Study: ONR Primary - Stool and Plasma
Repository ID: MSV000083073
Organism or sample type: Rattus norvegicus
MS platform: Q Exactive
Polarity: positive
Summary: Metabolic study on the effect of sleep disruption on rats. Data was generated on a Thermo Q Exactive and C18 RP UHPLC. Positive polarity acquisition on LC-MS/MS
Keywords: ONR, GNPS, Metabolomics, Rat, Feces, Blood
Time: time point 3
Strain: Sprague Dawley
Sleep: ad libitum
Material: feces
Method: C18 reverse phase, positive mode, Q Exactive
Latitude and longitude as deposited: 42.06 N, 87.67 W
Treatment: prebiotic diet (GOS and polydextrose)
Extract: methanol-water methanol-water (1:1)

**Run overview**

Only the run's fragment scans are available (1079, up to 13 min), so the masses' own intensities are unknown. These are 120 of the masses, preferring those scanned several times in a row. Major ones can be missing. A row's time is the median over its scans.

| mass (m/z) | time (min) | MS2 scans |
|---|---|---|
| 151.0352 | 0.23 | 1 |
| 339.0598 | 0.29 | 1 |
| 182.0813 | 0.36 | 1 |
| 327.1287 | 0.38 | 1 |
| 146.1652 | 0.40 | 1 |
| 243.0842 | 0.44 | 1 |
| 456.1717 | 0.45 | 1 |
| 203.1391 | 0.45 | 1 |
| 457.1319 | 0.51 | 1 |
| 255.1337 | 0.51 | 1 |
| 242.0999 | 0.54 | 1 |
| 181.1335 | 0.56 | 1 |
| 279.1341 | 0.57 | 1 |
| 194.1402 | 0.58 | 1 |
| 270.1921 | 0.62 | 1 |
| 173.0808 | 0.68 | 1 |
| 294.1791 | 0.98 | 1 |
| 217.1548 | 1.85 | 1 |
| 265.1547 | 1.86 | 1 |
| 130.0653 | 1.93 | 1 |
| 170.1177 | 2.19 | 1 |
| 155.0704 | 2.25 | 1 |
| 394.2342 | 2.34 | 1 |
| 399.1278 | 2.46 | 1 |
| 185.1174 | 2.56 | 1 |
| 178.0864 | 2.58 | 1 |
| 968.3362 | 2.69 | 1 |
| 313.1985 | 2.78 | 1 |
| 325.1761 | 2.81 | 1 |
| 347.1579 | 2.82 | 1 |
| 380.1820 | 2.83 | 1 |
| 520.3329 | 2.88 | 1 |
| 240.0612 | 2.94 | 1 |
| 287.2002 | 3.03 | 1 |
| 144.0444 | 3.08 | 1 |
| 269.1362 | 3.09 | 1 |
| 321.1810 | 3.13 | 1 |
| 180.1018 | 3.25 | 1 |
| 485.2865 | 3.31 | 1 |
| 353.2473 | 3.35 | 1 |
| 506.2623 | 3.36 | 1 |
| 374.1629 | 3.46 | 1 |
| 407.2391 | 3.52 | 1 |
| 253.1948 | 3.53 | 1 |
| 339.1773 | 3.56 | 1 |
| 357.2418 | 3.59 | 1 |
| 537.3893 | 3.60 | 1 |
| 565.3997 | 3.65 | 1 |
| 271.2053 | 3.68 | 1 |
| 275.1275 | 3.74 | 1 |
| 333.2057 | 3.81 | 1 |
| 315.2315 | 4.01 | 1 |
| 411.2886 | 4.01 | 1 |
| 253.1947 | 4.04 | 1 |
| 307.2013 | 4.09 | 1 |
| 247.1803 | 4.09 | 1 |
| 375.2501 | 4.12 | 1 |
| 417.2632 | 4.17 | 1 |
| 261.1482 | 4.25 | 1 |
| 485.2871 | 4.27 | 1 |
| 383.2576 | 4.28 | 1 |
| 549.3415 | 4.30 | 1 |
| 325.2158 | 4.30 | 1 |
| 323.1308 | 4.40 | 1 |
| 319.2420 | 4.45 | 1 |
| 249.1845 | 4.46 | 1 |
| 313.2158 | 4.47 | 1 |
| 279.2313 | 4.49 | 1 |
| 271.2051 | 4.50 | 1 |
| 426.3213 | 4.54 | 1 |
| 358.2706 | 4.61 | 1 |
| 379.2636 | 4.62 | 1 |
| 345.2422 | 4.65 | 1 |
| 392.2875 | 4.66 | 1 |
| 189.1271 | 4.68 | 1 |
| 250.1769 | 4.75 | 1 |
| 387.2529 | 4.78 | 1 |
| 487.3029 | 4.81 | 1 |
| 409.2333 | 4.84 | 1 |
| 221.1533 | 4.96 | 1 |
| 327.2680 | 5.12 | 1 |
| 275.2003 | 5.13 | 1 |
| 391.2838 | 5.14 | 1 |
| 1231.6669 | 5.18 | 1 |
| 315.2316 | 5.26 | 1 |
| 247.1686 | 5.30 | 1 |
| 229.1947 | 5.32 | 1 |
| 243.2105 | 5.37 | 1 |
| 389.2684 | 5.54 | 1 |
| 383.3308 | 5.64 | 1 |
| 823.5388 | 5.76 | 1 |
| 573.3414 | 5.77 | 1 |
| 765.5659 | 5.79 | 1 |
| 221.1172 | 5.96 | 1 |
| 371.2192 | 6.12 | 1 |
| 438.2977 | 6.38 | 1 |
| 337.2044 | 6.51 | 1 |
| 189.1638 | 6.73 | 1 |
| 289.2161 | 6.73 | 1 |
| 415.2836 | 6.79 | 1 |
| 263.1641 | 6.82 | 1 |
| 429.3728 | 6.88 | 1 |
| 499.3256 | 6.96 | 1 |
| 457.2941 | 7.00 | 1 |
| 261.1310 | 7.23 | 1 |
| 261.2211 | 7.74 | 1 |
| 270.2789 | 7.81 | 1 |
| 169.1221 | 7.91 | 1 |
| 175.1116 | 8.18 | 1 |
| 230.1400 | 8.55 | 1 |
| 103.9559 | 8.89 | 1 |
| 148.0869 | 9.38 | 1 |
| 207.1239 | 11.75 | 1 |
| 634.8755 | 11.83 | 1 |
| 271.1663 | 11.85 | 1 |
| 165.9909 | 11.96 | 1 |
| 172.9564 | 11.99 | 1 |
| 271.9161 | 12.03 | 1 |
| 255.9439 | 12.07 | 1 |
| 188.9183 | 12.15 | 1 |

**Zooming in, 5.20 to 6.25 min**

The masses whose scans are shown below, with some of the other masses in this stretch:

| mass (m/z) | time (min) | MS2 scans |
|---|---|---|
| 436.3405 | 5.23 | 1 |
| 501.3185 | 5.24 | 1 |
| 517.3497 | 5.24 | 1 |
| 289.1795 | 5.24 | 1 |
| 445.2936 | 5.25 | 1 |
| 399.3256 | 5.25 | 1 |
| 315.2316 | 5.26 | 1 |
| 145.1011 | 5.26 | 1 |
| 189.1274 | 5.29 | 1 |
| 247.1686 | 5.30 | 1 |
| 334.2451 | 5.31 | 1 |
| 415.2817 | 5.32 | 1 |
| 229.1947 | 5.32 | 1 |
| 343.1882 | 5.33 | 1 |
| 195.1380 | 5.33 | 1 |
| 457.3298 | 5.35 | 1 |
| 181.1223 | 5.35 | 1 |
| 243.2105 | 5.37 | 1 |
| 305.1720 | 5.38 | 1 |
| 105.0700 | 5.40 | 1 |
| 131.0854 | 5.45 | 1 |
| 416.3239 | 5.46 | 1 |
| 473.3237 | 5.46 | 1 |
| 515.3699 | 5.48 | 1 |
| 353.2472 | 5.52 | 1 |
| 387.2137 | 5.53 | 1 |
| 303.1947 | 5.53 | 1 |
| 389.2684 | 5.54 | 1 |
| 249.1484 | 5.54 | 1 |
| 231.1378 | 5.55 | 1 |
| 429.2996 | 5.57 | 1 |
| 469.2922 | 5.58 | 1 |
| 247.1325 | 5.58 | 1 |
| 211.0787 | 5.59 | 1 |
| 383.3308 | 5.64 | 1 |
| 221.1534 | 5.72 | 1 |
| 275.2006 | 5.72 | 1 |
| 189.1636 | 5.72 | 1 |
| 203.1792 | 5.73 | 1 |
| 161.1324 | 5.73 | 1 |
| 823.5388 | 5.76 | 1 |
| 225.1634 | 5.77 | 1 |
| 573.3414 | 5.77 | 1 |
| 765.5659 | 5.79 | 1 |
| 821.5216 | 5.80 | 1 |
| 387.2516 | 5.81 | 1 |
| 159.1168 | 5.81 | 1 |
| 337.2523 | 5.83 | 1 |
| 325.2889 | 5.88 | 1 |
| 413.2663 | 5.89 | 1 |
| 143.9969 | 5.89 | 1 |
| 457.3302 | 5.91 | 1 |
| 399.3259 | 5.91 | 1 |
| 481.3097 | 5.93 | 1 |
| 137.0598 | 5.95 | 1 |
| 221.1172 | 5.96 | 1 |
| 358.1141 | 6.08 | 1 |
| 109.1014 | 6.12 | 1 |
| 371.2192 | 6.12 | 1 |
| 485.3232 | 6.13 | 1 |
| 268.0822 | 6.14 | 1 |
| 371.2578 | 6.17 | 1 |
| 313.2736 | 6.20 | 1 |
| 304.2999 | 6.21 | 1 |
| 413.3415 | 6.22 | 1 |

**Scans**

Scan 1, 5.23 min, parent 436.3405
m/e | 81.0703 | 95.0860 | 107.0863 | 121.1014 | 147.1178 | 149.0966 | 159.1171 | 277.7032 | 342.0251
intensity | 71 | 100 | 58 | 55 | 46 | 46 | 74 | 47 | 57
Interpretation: Tentative composition C26H46NO4+. A better scan would help confirm this. Estimated probability 0.83.
Fragment ions: 81.0703 C6H9+; 95.0860 C7H11+; 107.0863 C8H11+; 121.1014 C9H13+; 147.1178 C11H15+; 149.0966 C10H13O+; 159.1171 C12H15+
Ranked candidates for C26H42O4 [M+NH4]+: COC(=O)CC(C)C1CCC2C3CCC4CC(OC(C)=O)CCC4(C)C3CCC12C (in silico) 7%; Maxacalcitol, C=C1C(=CC=C2CCCC3(C)C2CCC3C(C)OCCC(C)(C)O)CC(O)CC1O 4%; COC(=O)CCC(C)C1CCC2C3CCC4CC(OC)CCC4(C)C3CC(=O)C12C 3%; COC(=O)C(CCC1CCC2C3CCC4CCCCC4(C)C3CCC12C)C(=O)OC 3%; other 83%

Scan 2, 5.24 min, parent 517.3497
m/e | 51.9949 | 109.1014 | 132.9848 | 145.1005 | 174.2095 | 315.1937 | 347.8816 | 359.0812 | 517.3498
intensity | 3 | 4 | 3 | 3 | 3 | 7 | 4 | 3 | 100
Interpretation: Tentatively 28-homobrassinolide, CCC(C(C)C)C(O)C(O)C(C)C1CCC2C3COC(=O)C4CC(O)C(O)CC4(C)C3CCC12C (C29H50O6, [M+Na]+). A better scan would help confirm this. Estimated probability 0.69.
Fragment ions: 51.9949 C3O+•; 109.1014 C8H13+; 145.1005 C11H13+; 315.1937 C18H28NaO3+; 517.3498 precursor
Ranked candidates for C29H50O6 [M+Na]+: 28-homobrassinolide, CCC(C(C)C)C(O)C(O)C(C)C1CCC2C3COC(=O)C4CC(O)C(O)CC4(C)C3CCC12C 69%; other 31%

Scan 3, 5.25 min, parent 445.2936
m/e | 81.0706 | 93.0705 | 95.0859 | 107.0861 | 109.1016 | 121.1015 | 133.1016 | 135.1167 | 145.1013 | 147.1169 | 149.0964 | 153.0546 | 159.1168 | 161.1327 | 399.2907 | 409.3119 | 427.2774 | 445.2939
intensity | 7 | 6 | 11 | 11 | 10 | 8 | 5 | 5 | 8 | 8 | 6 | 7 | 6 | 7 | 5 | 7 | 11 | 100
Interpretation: Tentative composition C27H41O5+. A better scan would help confirm this. Estimated probability 0.88.
Fragment ions: 81.0706 C6H9+; 93.0705 C7H9+; 95.0859 C7H11+; 107.0861 C8H11+; 109.1016 C8H13+; 121.1015 C9H13+; 133.1016 C10H13+; 135.1167 C10H15+; 145.1013 C11H13+; 147.1169 C11H15+; 149.0964 C10H13O+; 153.0546 C8H9O3+; 159.1168 C12H15+; 161.1327 C12H17+; 399.2907 C26H39O3+ loss of CH2O2; 445.2939 precursor

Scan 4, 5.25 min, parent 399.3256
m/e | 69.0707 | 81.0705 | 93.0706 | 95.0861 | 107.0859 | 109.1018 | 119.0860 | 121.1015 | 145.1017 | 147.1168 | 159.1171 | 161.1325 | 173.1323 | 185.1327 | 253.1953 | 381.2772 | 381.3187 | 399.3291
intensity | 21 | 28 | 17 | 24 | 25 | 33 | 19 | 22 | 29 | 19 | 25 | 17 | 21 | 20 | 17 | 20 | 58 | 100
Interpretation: By mass alone: 173.1323 C13H17+, 161.1325 C12H17+, 159.1171 C12H15+, 147.1168 C11H15+, 145.1017 C11H13+, 121.1015 C9H13+, 119.0860 C9H11+, 109.1018 C8H13+, 107.0859 C8H11+, 95.0861 C7H11+, 93.0706 C7H9+, 81.0705 C6H9+. No confident formula. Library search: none.

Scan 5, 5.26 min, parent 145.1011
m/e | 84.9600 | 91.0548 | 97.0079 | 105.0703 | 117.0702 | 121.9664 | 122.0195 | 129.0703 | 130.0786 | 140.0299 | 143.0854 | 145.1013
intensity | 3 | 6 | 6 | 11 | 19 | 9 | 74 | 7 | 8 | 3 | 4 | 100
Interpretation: Ion formula C11H13+; adduct and structure open.

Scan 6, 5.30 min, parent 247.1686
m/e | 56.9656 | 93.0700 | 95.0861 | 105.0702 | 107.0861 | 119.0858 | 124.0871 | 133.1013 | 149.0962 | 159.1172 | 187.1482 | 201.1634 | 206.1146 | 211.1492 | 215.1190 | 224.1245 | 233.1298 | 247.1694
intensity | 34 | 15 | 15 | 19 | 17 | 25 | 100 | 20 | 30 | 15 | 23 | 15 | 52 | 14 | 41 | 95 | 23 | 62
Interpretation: Ion formula C16H23O2+; adduct and structure open.

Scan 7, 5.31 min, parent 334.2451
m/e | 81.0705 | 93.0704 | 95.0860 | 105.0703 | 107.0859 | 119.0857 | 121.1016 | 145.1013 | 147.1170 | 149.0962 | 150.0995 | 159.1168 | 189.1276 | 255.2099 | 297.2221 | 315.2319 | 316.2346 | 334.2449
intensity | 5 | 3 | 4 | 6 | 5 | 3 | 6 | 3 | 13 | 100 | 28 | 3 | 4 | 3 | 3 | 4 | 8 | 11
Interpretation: Tentative composition C21H33O3+. What was isolated is the M+1 isotope of that ion. Estimated probability 0.69.

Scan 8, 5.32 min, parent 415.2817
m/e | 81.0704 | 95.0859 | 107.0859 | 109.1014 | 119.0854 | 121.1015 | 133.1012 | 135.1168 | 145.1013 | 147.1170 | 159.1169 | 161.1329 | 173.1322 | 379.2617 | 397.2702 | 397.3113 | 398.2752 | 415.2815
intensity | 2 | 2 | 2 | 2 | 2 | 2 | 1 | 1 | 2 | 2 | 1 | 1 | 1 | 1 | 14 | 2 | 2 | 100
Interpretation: Ion formula C24H40NaO4+; adduct and structure open. Estimated probability 0.98. Likely class: Steroids and steroid derivatives.
Fragment ions: 81.0704 C6H9+; 95.0859 C7H11+; 107.0859 C8H11+; 109.1014 C8H13+; 119.0854 C9H11+; 121.1015 C9H13+; 133.1012 C10H13+; 135.1168 C10H15+; 145.1013 C11H13+; 147.1170 C11H15+; 159.1169 C12H15+; 161.1329 C12H17+; 173.1322 C13H17+; 415.2815 precursor

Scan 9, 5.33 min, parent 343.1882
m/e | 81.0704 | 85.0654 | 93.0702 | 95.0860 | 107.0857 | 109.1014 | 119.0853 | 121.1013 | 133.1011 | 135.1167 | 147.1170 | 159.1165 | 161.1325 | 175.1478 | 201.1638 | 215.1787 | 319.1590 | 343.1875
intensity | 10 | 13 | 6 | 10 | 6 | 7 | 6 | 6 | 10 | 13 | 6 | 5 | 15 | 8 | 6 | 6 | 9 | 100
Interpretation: Tentative composition C19H28NaO4+. This ion alone may not settle the call. Estimated probability 0.89.
Fragment ions: 81.0704 C6H9+; 85.0654 C5H9O+; 93.0702 C7H9+; 95.0860 C7H11+; 107.0857 C8H11+; 109.1014 C8H13+; 119.0853 C9H11+; 121.1013 C9H13+; 133.1011 C10H13+; 135.1167 C10H15+; 147.1170 C11H15+; 159.1165 C12H15+; 161.1325 C12H17+; 175.1478 C13H19+; 201.1638 C15H21+; 343.1875 precursor

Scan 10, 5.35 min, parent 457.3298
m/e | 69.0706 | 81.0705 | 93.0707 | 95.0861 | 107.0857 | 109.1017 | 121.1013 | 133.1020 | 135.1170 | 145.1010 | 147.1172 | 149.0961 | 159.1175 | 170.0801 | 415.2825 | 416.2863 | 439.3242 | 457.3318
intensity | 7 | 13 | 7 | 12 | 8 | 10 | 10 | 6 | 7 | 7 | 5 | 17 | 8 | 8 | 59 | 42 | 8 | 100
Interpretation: Tentative composition C27H46NaO4+. Estimated probability 0.58.
Fragment ions: 69.0706 C5H9+; 81.0705 C6H9+; 93.0707 C7H9+; 95.0861 C7H11+; 107.0857 C8H11+; 109.1017 C8H13+; 121.1013 C9H13+; 133.1020 C10H13+; 135.1170 C10H15+; 145.1010 C11H13+; 147.1172 C11H15+; 149.0961 C10H13O+; 159.1175 C12H15+; 415.2825 C24H40NaO4+ loss of C3H6; 457.3318 precursor
Ranked candidates for C27H46O4 [M+Na]+: CC(C)OC1CC2CC(O)CCC2(C)C2CCC3(C)C(C(C)CCC(=O)O)CCC3C12 4%; CC(C)OC(=O)CCC(C)C1CCC2C3C(O)CC4CC(O)CCC4(C)C3CCC12C 3%; CC(C)OC(=O)CCC(C)C1CCC2C3CCC4CC(O)CCC4(C)C3CC(O)C12C (in silico) 3%; other 90%

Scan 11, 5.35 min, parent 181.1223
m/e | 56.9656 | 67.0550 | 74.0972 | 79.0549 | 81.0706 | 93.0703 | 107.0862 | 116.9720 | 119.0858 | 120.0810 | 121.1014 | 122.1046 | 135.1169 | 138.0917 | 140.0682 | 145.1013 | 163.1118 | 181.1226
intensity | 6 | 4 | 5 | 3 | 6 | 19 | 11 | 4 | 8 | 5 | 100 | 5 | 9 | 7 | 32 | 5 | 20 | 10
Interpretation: Likely formula C11H16O2 ([M+H]+, ion C11H17O2+). Estimated probability 0.89.
Fragment ions: 67.0550 C5H7+; 81.0706 C6H9+; 93.0703 C7H9+ loss of C4H8O2; 107.0862 C8H11+ loss of C3H6O2; 119.0858 C9H11+ loss of C2H6O2; 121.1014 C9H13+ loss of C2H4O2; 135.1169 C10H15+ loss of CH2O2; 145.1013 C11H13+ loss of 2 H2O; 163.1118 C11H15O+ loss of H2O; 181.1226 precursor

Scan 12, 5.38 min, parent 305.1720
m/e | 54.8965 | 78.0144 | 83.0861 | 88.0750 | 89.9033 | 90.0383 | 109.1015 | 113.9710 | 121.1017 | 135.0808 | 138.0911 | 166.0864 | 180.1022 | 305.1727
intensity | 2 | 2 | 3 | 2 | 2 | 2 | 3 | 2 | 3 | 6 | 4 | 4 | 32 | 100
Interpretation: Tentative composition C16H26NaO4+. This ion alone may not settle the call.

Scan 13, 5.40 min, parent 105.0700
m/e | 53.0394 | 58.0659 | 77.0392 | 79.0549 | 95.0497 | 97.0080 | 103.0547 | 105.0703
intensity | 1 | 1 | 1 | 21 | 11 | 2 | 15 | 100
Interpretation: Ion formula C8H9+; adduct and structure open.

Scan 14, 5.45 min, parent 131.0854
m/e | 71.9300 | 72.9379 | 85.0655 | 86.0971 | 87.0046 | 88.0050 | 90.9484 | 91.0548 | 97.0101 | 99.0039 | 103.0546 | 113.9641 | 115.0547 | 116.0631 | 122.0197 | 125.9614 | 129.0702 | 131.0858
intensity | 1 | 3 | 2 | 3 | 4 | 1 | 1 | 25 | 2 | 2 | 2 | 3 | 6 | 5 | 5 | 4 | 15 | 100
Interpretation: By mass alone: 129.0702 C10H9+, 115.0547 C9H7+, 103.0546 C8H7+, 91.0548 C7H7+. No confident formula. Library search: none.

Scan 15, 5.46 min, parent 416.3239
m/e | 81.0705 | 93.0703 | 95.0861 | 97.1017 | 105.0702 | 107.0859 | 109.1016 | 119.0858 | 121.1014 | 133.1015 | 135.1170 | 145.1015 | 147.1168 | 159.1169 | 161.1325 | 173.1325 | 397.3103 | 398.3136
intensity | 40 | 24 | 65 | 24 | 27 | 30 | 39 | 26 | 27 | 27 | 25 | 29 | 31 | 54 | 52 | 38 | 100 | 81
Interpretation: Ion formula C27H43O3+; adduct and structure open. Estimated probability 0.98. Likely class: Steroids and steroid derivatives. What was isolated is the M+1 isotope of that ion.

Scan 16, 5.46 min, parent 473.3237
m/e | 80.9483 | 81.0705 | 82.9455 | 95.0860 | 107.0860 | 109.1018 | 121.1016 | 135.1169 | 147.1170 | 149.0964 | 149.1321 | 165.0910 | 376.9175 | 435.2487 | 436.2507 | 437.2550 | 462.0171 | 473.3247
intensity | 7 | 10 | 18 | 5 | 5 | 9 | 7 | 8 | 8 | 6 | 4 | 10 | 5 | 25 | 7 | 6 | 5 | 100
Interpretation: By mass alone: 149.0964 C10H13O+, 147.1170 C11H15+, 135.1169 C10H15+, 121.1016 C9H13+, 109.1018 C8H13+, 107.0860 C8H11+, 95.0860 C7H11+, 81.0705 C6H9+. No confident formula. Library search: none.

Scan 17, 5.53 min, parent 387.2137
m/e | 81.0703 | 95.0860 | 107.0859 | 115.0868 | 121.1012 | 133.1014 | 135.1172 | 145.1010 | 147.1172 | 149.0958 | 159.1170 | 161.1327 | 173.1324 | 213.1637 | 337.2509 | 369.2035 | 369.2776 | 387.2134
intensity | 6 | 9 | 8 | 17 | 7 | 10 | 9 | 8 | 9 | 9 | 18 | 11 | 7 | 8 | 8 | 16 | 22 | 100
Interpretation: Losses from the precursor: H2O to 369.2035. By mass alone: 173.1324 C13H17+, 161.1327 C12H17+, 159.1170 C12H15+, 147.1172 C11H15+, 145.1010 C11H13+, 135.1172 C10H15+, 133.1014 C10H13+, 121.1012 C9H13+, 115.0868 C5H11N2O+, 107.0859 C8H11+, 95.0860 C7H11+, 81.0703 C6H9+. No confident formula. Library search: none.

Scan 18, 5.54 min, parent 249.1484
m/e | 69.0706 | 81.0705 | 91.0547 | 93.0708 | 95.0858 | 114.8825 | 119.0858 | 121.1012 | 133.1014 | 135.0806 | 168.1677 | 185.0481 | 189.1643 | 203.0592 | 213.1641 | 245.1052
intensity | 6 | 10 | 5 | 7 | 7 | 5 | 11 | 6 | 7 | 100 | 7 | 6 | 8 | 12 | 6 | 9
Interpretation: Likely formula C15H20O3 ([M+H]+, ion C15H21O3+). Estimated probability 0.73.
Fragment ions: 69.0706 C5H9+; 81.0705 C6H9+; 91.0547 C7H7+; 93.0708 C7H9+; 95.0858 C7H11+; 119.0858 C9H11+; 121.1012 C9H13+; 133.1014 C10H13+; 135.0806 C9H11O+

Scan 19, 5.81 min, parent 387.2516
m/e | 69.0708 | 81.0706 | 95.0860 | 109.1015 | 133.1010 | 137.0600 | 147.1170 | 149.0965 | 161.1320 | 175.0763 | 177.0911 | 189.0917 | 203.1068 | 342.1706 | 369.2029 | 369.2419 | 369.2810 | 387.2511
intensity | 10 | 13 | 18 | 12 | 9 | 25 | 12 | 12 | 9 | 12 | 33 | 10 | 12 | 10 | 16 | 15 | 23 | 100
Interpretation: Losses from the precursor: H2O to 369.2419. By mass alone: 149.0965 C10H13O+, 147.1170 C11H15+, 133.1010 C10H13+, 109.1015 C8H13+, 95.0860 C7H11+, 81.0706 C6H9+. No confident formula. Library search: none.

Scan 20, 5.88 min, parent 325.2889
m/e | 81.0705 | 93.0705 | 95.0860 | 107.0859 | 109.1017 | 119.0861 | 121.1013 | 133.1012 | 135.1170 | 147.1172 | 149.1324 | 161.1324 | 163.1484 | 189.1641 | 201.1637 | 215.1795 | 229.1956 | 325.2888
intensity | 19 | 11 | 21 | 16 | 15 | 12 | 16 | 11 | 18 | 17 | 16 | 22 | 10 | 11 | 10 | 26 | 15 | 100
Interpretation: Ion formula C24H37+; adduct and structure open. Estimated probability 0.96.
Fragment ions: 81.0705 C6H9+; 93.0705 C7H9+; 95.0860 C7H11+; 107.0859 C8H11+; 109.1017 C8H13+; 119.0861 C9H11+; 121.1013 C9H13+; 133.1012 C10H13+; 135.1170 C10H15+; 147.1172 C11H15+; 149.1324 C11H17+; 161.1324 C12H17+; 163.1484 C12H19+; 189.1641 C14H21+; 201.1637 C15H21+; 215.1795 C16H23+; 229.1956 C17H25+ loss of C7H12; 325.2888 precursor
Ranked candidates for C24H40O2 [M+H-2H2O]+: CC(CCC=O)C1CCC2C3C(O)CC4CCCCC4(C)C3CCC12C 5%; 5beta-Cholanic acid, CC(CCC(=O)O)C1CCC2C3CCC4CCCCC4(C)C3CCC12C 4%; CC(CCCO)C1CCC2C3CC=C4CC(O)CCC4(C)C3CCC12C 3%; other 88%

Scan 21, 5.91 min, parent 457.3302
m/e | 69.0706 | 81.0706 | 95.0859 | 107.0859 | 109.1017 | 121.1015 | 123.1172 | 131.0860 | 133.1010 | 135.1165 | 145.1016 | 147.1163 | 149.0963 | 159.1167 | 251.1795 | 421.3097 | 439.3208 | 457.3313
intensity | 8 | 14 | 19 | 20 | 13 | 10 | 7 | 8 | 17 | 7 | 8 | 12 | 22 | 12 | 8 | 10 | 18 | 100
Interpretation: Tentative composition C29H45O4+. Estimated probability 0.50.
Fragment ions: 69.0706 C5H9+; 81.0706 C6H9+; 95.0859 C7H11+; 107.0859 C8H11+; 109.1017 C8H13+; 121.1015 C9H13+; 123.1172 C9H15+; 131.0860 C10H11+; 133.1010 C10H13+; 135.1165 C10H15+; 145.1016 C11H13+; 147.1163 C11H15+; 149.0963 C10H13O+; 159.1167 C12H15+; 251.1795 C19H23+; 421.3097 C29H41O2+ loss of 2 H2O; 439.3208 C29H43O3+ loss of H2O; 457.3313 precursor

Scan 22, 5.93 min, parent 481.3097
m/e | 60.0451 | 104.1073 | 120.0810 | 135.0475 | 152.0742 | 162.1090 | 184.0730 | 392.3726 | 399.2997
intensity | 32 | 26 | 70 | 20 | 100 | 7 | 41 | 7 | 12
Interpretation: By mass alone: 120.0810 C8H10N+, 104.1073 C5H14NO+. Tentative formulas, best first: C26H45N2O4S+ 0.26. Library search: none.

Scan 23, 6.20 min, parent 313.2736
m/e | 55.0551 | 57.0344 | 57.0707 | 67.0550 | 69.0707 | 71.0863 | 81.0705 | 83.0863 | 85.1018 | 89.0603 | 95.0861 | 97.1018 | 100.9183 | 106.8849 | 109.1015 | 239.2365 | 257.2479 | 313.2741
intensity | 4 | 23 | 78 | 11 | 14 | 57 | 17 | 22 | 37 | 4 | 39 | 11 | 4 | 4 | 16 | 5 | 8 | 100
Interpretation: [M+H-H2O]+ of MG 16:0, C19H38O4. Estimated probability 0.92.
Fragment ions: 55.0551 C4H7+; 57.0344 C3H5O+; 57.0707 C4H9+; 67.0550 C5H7+; 69.0707 C5H9+; 71.0863 C5H11+; 81.0705 C6H9+; 83.0863 C6H11+; 85.1018 C6H13+; 95.0861 C7H11+; 97.1018 C7H13+; 109.1015 C8H13+; 239.2365 C16H31O+ loss of C3H6O2; 257.2479 C16H33O2+ loss of C3H4O; 313.2741 precursor

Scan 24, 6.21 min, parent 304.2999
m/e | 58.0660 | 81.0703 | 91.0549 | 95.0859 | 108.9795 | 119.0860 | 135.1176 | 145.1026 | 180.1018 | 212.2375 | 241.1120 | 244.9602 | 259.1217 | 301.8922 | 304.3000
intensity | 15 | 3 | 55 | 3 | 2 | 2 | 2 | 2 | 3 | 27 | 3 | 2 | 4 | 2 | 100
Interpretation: [M]+ of C21H38N: Benzododecinium, CCCCCCCCCCCC[N+](C)(C)Cc1ccccc1, or an isomer much like it. Estimated probability 0.94. Likely class: Benzene and substituted derivatives.
Fragment ions: 58.0660 C3H8N+; 81.0703 C6H9+; 91.0549 C7H7+; 95.0859 C7H11+; 119.0860 C9H11+; 135.1176 C10H15+; 212.2375 C14H30N+ loss of C7H8; 304.3000 precursor

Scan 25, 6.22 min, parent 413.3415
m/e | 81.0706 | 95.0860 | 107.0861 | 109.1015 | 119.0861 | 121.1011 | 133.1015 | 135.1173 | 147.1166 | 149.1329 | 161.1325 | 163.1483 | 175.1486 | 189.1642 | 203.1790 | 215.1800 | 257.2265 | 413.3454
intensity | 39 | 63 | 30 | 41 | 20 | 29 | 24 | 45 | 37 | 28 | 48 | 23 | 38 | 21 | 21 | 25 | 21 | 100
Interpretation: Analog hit: 24(S)-hydroxycholesterol | CC(C)C(O)CCC(C)C1CCC2C3CC=C4CC(O)CCC4(C)C3CCC12C | [M+H-H2O]+ | delta +27.9949 | +CO. (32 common, 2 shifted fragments) That gives C28H45O2+. The scaffold is a hypothesis.
Fragment ions: 81.0706 C6H9+; 95.0860 C7H11+; 107.0861 C8H11+; 109.1015 C8H13+; 119.0861 C9H11+; 121.1011 C9H13+; 133.1015 C10H13+; 135.1173 C10H15+; 147.1166 C11H15+; 149.1329 C11H17+; 161.1325 C12H17+; 163.1483 C12H19+; 175.1486 C13H19+; 189.1642 C14H21+; 203.1790 C15H23+; 215.1800 C16H23+; 257.2265 C19H29+; 413.3454 precursor

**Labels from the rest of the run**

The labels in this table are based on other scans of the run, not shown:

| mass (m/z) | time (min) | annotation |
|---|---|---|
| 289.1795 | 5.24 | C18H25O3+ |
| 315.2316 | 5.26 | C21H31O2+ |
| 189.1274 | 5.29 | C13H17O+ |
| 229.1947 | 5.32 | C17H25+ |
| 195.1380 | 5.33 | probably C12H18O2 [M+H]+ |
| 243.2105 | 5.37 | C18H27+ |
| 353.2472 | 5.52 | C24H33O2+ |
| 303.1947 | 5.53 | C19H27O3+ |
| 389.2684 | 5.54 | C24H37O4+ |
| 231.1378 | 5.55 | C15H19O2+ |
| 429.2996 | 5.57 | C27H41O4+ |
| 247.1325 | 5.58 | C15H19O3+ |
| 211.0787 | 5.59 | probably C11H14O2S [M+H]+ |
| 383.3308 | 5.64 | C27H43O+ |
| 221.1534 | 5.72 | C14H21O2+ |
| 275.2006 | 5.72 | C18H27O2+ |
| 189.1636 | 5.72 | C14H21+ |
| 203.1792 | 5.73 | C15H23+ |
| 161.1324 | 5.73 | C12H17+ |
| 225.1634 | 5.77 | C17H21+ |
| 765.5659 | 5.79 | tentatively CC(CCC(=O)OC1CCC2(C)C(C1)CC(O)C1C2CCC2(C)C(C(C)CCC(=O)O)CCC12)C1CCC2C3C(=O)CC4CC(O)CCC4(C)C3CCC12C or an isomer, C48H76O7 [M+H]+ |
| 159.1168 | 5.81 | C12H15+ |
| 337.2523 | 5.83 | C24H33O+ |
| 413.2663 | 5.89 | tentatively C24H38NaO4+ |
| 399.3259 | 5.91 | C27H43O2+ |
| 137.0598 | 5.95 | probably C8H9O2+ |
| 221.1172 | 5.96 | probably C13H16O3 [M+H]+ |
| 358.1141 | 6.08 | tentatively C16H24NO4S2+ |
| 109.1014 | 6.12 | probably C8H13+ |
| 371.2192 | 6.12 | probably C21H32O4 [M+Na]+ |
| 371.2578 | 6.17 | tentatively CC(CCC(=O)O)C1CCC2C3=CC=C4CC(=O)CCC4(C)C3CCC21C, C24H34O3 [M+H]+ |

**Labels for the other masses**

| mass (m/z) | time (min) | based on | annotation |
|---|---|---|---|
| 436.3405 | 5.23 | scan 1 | tentatively C26H46NO4+ |
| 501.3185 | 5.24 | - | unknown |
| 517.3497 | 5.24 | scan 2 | tentatively 28-homobrassinolide, C29H50O6 [M+Na]+ |
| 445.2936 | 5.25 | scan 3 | tentatively C27H41O5+ |
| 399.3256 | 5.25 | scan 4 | unknown |
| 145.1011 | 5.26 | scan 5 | probably C11H13+ |
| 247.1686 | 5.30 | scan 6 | probably C16H23O2+ |
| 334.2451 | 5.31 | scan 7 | perhaps an isotope peak of C21H33O3+ |
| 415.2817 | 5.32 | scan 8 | C24H40NaO4+ |
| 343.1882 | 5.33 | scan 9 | tentatively C19H28NaO4+ |
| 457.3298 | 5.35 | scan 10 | tentatively C27H46NaO4+ |
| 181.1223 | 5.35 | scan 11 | probably C11H16O2 [M+H]+ |
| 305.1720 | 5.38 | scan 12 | tentatively C16H26NaO4+ |
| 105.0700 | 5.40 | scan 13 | probably C8H9+ |
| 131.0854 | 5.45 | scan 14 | unknown |
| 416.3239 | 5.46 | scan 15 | perhaps an isotope peak of C27H43O3+ |
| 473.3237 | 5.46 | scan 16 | unknown |
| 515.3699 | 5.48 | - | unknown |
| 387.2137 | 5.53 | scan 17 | unknown |
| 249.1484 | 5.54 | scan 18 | probably C15H20O3 [M+H]+ |
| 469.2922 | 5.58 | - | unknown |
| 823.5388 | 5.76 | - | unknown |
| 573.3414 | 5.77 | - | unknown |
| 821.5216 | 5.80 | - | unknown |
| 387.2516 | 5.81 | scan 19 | unknown |
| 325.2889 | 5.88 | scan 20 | C24H37+ |
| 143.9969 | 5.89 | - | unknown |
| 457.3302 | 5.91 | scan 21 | tentatively C29H45O4+ |
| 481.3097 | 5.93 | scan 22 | unknown |
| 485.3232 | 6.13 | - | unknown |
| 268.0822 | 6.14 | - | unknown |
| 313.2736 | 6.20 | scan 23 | MG 16:0, C19H38O4 [M+H-H2O]+ |
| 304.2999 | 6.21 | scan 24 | Benzododecinium or an isomer, C21H38N [M]+, usually a lab contaminant |
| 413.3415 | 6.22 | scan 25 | C28H45O2+ |